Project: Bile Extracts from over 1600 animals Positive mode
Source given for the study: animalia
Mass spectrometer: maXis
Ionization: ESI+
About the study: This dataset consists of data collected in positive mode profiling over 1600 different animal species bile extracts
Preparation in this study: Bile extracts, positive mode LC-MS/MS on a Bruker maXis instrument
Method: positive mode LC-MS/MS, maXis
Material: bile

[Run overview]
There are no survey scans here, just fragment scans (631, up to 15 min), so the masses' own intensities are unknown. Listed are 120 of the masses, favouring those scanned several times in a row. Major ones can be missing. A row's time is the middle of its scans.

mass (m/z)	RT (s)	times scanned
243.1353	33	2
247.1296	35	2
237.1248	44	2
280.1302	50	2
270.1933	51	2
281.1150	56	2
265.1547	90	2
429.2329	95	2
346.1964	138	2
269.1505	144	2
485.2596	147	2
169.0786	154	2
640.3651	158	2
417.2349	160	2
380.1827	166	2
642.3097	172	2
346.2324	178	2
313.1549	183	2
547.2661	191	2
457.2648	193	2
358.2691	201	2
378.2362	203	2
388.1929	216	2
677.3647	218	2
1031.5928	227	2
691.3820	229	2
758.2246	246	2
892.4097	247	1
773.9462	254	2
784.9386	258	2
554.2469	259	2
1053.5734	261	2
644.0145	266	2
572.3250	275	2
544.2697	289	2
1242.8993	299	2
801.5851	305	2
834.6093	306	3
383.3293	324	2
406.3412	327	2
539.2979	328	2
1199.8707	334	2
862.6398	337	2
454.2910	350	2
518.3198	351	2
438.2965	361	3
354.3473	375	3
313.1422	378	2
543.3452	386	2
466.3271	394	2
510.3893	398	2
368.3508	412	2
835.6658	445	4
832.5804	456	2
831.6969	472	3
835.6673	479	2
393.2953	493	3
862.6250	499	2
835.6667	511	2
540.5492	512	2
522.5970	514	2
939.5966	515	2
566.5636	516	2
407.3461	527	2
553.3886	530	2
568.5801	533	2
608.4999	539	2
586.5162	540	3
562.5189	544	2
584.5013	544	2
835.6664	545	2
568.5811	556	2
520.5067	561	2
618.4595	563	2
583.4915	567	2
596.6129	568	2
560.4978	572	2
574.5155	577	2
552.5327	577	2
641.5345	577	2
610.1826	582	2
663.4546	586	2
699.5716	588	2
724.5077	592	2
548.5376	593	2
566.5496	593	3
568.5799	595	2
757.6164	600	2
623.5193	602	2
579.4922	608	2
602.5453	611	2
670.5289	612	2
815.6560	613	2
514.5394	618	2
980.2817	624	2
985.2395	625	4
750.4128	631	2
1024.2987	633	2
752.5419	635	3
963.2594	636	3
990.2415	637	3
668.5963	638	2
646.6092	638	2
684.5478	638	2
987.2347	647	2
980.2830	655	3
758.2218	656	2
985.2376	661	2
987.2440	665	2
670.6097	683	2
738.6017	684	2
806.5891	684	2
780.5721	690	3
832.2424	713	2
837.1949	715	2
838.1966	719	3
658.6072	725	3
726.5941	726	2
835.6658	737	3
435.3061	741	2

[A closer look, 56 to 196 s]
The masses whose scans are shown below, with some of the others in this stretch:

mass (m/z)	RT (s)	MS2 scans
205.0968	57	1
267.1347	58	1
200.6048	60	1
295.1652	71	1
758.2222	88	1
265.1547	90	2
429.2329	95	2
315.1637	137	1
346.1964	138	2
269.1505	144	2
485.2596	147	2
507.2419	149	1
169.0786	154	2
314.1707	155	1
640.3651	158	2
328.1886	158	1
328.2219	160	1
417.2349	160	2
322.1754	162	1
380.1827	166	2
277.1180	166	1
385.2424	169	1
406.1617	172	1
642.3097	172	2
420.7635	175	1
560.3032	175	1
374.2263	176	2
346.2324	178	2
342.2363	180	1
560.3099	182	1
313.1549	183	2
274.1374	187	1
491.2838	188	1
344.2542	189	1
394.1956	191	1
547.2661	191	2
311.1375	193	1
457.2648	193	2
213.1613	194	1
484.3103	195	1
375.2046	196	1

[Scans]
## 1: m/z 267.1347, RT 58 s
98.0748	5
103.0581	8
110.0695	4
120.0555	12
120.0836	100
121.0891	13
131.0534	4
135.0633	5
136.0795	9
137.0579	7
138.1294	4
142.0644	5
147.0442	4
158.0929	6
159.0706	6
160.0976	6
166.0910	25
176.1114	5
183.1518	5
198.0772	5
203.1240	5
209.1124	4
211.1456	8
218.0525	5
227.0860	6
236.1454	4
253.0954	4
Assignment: Tentative composition C13H19N2O4+. Another ion of the same compound would help confirm this. Much of the strong signal is not assigned to this ion.

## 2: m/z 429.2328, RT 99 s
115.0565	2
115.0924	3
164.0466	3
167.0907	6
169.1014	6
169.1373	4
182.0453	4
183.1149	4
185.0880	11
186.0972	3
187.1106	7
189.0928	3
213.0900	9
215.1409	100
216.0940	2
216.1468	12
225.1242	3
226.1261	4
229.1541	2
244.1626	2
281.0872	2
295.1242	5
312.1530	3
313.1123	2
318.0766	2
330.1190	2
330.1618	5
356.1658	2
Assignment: Ion C19H33N4O7+, likely [M+H]+ of C19H32N4O7; structure open. Likely class: Polypeptides.
Ranked candidates for C19H32N4O7 [M+H]+:
  CC(C)C(N)C(=O)NC(CC(=O)O)C(=O)N1CCCC1C(=O)NC(C(=O)O)C(C)C (in silico) (0.16)
  other (0.84)
Peak formulas, by exact mass:
  295.1242 C9H19N4O7+
  215.1409 C10H19N2O3+
  182.0453 C8H8NO4+
  169.1014 C13H13+
  167.0907 C6H15O5+

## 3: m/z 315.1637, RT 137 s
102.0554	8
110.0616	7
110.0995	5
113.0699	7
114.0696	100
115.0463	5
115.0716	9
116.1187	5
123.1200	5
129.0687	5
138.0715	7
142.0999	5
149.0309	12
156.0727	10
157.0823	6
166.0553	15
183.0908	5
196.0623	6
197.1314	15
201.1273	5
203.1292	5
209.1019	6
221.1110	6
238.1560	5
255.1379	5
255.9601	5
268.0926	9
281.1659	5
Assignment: Low-mass fragments fit 116.1187 C5H14N3+, 110.0616 C6H8NO+, 102.0554 C4H8NO2+. Formula: undetermined. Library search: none.

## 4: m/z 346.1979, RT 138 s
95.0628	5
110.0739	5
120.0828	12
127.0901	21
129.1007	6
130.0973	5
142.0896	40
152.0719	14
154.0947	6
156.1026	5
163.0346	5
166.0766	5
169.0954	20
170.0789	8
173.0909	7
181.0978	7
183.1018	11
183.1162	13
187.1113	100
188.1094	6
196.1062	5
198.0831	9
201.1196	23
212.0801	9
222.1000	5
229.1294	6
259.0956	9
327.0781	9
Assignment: Ion C15H28N3O6+, likely [M+H]+ of C15H27N3O6; structure open. A better scan would help confirm this.
Peak formulas, by exact mass:
  187.1113 C13H15O+
  183.1162 C14H15+
  183.1018 C10H15O3+
  181.0978 C9H13N2O2+
  173.0909 C7H13N2O3+
  170.0789 C3H12N3O5+
  163.0346 C4H7N2O5+
  156.1026 C8H14NO2+
  152.0719 C8H10NO2+
  130.0973 C5H12N3O+

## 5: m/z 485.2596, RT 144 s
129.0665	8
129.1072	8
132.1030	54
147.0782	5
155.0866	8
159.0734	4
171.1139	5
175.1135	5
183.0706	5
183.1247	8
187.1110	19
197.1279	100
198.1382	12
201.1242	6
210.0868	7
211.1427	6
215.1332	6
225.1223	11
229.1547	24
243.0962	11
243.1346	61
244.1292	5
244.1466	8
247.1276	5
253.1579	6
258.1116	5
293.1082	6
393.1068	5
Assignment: The ion is C22H37N4O8+. A better scan would help confirm this.
Peak formulas, by exact mass:
  293.1082 C9H17N4O7+
  247.1276 C10H19N2O5+
  244.1292 C10H18N3O4+
  243.1346 C11H19N2O4+
  229.1547 C11H21N2O3+
  225.1223 C11H17N2O3+
  211.1427 C11H19N2O2+
  210.0868 C9H12N3O3+
  201.1242 C9H17N2O3+
  197.1279 C10H17N2O2+
  183.1247 C8H15N4O+
  175.1135 C12H15O+
  171.1139 C8H15N2O2+
  155.0866 C12H11+
  147.0782 C5H11N2O3+
  132.1030 C6H14NO2+
  129.0665 C5H9N2O2+

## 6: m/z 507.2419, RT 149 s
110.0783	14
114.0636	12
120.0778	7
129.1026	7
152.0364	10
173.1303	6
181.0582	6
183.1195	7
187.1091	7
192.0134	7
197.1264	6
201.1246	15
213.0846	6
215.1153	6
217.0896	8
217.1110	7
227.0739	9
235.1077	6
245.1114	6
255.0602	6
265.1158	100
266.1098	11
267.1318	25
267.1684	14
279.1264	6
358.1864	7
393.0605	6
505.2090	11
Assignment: The ion is C22H36N4NaO8+. Another ion of the same compound would help confirm this.
Peak formulas, by exact mass:
  279.1264 C7H20N4NaO6+
  129.1026 C6H13N2O+

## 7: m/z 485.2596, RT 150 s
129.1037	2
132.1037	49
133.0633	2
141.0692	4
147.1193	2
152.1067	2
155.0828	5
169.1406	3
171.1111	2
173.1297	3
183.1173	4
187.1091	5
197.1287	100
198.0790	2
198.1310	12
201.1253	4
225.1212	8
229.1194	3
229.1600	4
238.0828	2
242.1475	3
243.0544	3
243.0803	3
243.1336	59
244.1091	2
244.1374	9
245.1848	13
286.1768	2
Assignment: The ion is C22H37N4O8+.
Peak formulas, by exact mass:
  245.1848 C12H25N2O3+
  243.1336 C11H19N2O4+
  201.1253 C9H17N2O3+
  197.1287 C10H17N2O2+
  187.1091 C8H15N2O3+
  155.0828 C7H11N2O2+

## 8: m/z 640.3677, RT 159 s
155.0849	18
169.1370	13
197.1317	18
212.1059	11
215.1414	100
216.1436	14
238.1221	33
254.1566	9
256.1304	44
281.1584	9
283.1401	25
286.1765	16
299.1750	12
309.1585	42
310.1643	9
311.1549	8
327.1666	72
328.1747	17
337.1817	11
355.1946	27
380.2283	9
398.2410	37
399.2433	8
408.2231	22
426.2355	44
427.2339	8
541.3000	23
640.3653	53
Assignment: Formula: undetermined. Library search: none.

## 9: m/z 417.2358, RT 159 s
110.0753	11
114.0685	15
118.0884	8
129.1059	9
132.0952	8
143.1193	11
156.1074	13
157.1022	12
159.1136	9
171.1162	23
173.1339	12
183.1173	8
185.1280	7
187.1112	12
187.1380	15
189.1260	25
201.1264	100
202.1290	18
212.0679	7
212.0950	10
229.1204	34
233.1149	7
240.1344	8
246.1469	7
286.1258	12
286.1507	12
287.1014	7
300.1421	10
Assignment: Low-mass fragments fit 157.1022 C12H13+, 143.1193 C7H15N2O+. Formula: undetermined. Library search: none.

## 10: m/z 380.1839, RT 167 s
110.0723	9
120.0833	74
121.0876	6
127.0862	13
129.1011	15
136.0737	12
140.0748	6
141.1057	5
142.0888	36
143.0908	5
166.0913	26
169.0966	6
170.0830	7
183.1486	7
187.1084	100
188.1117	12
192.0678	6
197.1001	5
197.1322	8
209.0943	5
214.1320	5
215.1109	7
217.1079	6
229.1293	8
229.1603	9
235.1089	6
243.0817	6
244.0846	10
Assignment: Tentative composition C18H26N3O6+. A better scan would help confirm this.
Ranked candidates for C18H25N3O6 [M+H]+:
  Asp-Phe-Val, CC(C)C(NC(=O)C(Cc1ccccc1)NC(=O)C(N)CC(=O)O)C(=O)O (0.22)
  Phe-Asp-Val, CC(C)C(NC(=O)C(CC(=O)O)NC(=O)C(N)Cc1ccccc1)C(=O)O (0.06)
  other (0.72)
Peak formulas, by exact mass:
  235.1089 C12H15N2O3+
  229.1603 C16H21O+
  217.1079 C10H17O5+
  197.1322 C15H17+
  187.1084 C8H15N2O3+
  183.1486 C10H19N2O+
  170.0830 C8H12NO3+
  169.0966 C8H13N2O2+
  129.1011 C6H13N2O+
  127.0862 C6H11N2O+
  110.0723 C5H8N3+

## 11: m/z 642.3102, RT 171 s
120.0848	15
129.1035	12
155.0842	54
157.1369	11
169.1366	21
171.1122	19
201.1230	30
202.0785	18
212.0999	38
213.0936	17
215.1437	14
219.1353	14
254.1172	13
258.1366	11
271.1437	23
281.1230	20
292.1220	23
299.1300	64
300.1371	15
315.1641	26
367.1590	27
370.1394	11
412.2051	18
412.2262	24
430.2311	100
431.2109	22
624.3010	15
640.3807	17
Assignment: Mass differences fit H2O to 624.3010. Low-mass fragments fit 129.1035 C6H13N2O+. Formula: undetermined. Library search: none.

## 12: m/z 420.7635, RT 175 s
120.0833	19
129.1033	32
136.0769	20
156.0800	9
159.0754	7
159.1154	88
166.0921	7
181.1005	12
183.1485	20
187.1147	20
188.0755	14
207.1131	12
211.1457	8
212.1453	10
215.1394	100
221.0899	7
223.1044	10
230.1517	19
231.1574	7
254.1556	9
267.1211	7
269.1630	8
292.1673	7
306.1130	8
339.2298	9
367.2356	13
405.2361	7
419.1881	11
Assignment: Low-mass fragments fit 136.0769 C8H10NO+, 129.1033 C6H13N2O+. Commonly read as 136.0769 (tyrosine immonium), though other structures fit. Formula: undetermined. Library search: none.

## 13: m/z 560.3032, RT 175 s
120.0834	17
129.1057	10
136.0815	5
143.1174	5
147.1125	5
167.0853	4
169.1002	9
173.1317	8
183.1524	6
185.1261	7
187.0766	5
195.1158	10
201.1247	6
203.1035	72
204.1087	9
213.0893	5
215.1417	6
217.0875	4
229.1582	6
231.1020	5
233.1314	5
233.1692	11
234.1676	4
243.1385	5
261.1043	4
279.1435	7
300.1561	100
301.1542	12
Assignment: Ion C28H42N5O7+, likely [M+H]+ of C28H41N5O7; structure open. Likely class: Polypeptides.
Ranked candidates for C28H41N5O7 [M+H]+:
  CCC(C)C(NC(=O)C(N)Cc1ccccc1)C(=O)N1CCCC1C(=O)N1CCCC1C(=O)NC(CO)C(=O)O (in silico) (0.09)
  CCC(C)C(N)C(=O)NC(Cc1ccccc1)C(=O)N1CCCC1C(=O)N1CCCC1C(=O)NC(CO)C(=O)O (in silico) (0.07)
  CC(C)CC(NC(=O)C(N)Cc1ccccc1)C(=O)N1CCCC1C(=O)N1CCCC1C(=O)NC(CO)C(=O)O (in silico) (0.03)
  other (0.81)
Peak formulas, by exact mass:
  301.1542 C17H21N2O3+
  300.1561 C13H22N3O5+
  261.1043 C17H13N2O+
  243.1385 C16H19O2+
  233.1314 C18H17+
  231.1020 C14H15O3+
  229.1582 C16H21O+
  217.0875 C13H13O3+
  203.1035 C8H15N2O4+
  201.1247 C9H17N2O3+
  195.1158 C15H15+
  187.0766 C12H11O2+
  173.1317 C13H17+
  169.1002 C13H13+
  167.0853 C13H11+
  147.1125 C6H15N2O2+
  143.1174 C7H15N2O+

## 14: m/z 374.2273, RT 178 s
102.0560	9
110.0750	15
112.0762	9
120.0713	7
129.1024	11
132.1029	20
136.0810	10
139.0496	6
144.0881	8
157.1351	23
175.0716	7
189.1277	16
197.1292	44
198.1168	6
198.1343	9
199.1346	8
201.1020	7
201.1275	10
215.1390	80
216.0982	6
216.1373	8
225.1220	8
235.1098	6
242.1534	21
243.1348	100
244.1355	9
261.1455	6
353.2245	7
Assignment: Tentative composition C17H32N3O6+.
Ranked candidates for C17H31N3O6 [M+H]+:
  Leu-Glu-Leu, CC(C)CC(N)C(=O)NC(CCC(=O)O)C(=O)NC(CC(C)C)C(=O)O (0.06)
  Ile-Glu-Ile, CCC(C)C(N)C(=O)NC(CCC(=O)O)C(=O)NC(C(=O)O)C(C)CC (0.05)
  Glu-Ile-Leu, CCC(C)C(NC(=O)C(N)CCC(=O)O)C(=O)NC(CC(C)C)C(=O)O (0.05)
  Leu-Glu-Ile, CCC(C)C(NC(=O)C(CCC(=O)O)NC(=O)C(N)CC(C)C)C(=O)O (0.05)
  other (0.79)
Peak formulas, by exact mass:
  261.1455 C11H21N2O5+
  243.1348 C11H19N2O4+
  242.1534 C16H20NO+
  225.1220 C11H17N2O3+
  216.1373 C14H18NO+
  216.0982 C8H14N3O4+
  215.1390 C10H19N2O3+
  201.1275 C14H17O+
  201.1020 C12H13N2O+
  197.1292 C10H17N2O2+
  189.1277 C13H17O+
  175.0716 C6H11N2O4+
  157.1351 C8H17N2O+
  139.0496 C6H7N2O2+
  132.1029 C6H14NO2+
  129.1024 C6H13N2O+
  112.0762 C6H10NO+
  102.0560 C4H8NO2+

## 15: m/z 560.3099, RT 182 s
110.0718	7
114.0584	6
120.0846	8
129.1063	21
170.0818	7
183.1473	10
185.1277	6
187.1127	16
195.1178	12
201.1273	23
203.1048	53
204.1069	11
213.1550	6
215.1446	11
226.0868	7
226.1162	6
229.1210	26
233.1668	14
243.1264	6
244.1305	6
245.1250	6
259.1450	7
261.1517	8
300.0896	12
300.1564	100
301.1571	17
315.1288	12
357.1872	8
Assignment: Ion C28H42N5O7+, likely [M+H]+ of C28H41N5O7; structure open. A better scan would help confirm this.
Ranked candidates for C28H41N5O7 [M+H]+:
  CCC(C)C(NC(=O)C(N)Cc1ccccc1)C(=O)N1CCCC1C(=O)N1CCCC1C(=O)NC(CO)C(=O)O (in silico) (0.07)
  CCC(C)C(N)C(=O)NC(Cc1ccccc1)C(=O)N1CCCC1C(=O)N1CCCC1C(=O)NC(CO)C(=O)O (in silico) (0.05)
  CC(C)CC(NC(=O)C(N)Cc1ccccc1)C(=O)N1CCCC1C(=O)N1CCCC1C(=O)NC(CO)C(=O)O (in silico) (0.03)
  other (0.85)
Peak formulas, by exact mass:
  357.1872 C25H25O2+
  315.1288 C12H19N4O6+
  300.1564 C13H22N3O5+
  259.1450 C15H19N2O2+
  245.1250 C9H17N4O4+
  244.1305 C10H18N3O4+
  233.1668 C14H21N2O+
  226.1162 C5H16N5O5+
  226.0868 C14H12NO2+
  215.1446 C15H19O+
  203.1048 C8H15N2O4+
  201.1273 C14H17O+
  195.1178 C15H15+
  187.1127 C13H15O+
  170.0818 C8H12NO3+
  110.0718 C5H8N3+

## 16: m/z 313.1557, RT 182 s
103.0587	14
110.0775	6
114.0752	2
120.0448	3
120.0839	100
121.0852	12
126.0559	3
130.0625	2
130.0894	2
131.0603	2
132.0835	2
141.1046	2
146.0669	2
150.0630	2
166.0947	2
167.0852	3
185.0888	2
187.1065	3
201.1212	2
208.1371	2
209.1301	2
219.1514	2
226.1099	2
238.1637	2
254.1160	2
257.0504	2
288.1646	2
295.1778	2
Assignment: [M+H]+ of C18H20N2O3; a weak lead is Phe-Phe, NC(Cc1ccccc1)C(=O)NC(Cc1ccccc1)C(=O)O or something close to it. Much of the strong signal is not assigned to this ion.

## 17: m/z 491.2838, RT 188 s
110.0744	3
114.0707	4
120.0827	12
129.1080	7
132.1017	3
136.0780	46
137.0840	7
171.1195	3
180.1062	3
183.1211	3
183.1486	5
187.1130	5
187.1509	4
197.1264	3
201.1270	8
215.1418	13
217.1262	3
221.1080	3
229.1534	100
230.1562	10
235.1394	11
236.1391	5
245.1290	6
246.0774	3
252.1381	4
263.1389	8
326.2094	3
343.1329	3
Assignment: The ion is C25H39N4O6+.
Peak formulas, by exact mass:
  263.1389 C14H19N2O3+
  245.1290 C14H17N2O2+
  236.1391 C12H18N3O2+
  235.1394 C8H19N4O4+
  229.1534 C11H21N2O3+
  201.1270 C14H17O+
  187.1130 C13H15O+
  183.1486 C10H19N2O+

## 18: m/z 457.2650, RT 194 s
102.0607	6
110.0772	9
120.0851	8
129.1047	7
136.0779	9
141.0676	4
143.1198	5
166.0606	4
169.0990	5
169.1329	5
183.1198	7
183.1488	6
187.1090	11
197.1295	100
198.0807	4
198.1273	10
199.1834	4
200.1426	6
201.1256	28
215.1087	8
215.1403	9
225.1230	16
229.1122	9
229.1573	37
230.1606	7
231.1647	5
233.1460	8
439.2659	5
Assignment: Ion C21H37N4O7+, likely [M+H]+ of C21H36N4O7; structure open. A better scan would help confirm this.
Peak formulas, by exact mass:
  225.1230 C11H17N2O3+
  215.1403 C10H19N2O3+
  215.1087 C14H15O2+
  200.1426 C14H18N+
  198.1273 C14H16N+
  197.1295 C10H17N2O2+
  187.1090 C8H15N2O3+
  183.1488 C10H19N2O+
  169.1329 C9H17N2O+
  169.0990 C8H13N2O2+
  166.0606 C7H8N3O2+

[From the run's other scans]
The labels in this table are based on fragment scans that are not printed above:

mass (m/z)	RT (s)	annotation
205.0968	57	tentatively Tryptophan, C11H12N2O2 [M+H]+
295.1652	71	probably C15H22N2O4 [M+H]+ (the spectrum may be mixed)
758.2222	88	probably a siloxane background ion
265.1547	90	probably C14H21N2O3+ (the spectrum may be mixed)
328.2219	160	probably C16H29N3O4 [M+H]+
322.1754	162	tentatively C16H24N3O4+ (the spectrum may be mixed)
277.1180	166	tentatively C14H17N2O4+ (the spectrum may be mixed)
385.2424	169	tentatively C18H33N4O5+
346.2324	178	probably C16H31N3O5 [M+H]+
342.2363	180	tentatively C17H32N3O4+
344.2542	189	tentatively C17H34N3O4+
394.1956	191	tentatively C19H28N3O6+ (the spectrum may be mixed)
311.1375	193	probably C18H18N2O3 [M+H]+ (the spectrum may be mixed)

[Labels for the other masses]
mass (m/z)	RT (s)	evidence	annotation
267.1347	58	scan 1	tentatively C13H19N2O4+ (the spectrum may be mixed)
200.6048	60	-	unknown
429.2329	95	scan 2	probably C19H32N4O7 [M+H]+
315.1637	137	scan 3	unknown
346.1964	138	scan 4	probably C15H27N3O6 [M+H]+
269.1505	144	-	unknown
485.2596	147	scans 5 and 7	probably C22H37N4O8+
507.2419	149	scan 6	probably C22H36N4NaO8+
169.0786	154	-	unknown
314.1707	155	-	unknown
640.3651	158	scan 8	unknown
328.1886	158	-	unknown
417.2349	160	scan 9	unknown
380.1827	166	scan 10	tentatively C18H26N3O6+
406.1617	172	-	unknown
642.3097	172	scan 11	unknown
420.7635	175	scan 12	unknown
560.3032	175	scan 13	probably C28H41N5O7 [M+H]+
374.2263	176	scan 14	tentatively C17H32N3O6+
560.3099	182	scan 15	probably C28H41N5O7 [M+H]+
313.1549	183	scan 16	tentatively Phe-Phe or an isomer, C18H20N2O3 [M+H]+ (the spectrum may be mixed)
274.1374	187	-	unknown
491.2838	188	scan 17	C25H39N4O6+
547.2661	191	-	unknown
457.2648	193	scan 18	probably C21H36N4O7 [M+H]+
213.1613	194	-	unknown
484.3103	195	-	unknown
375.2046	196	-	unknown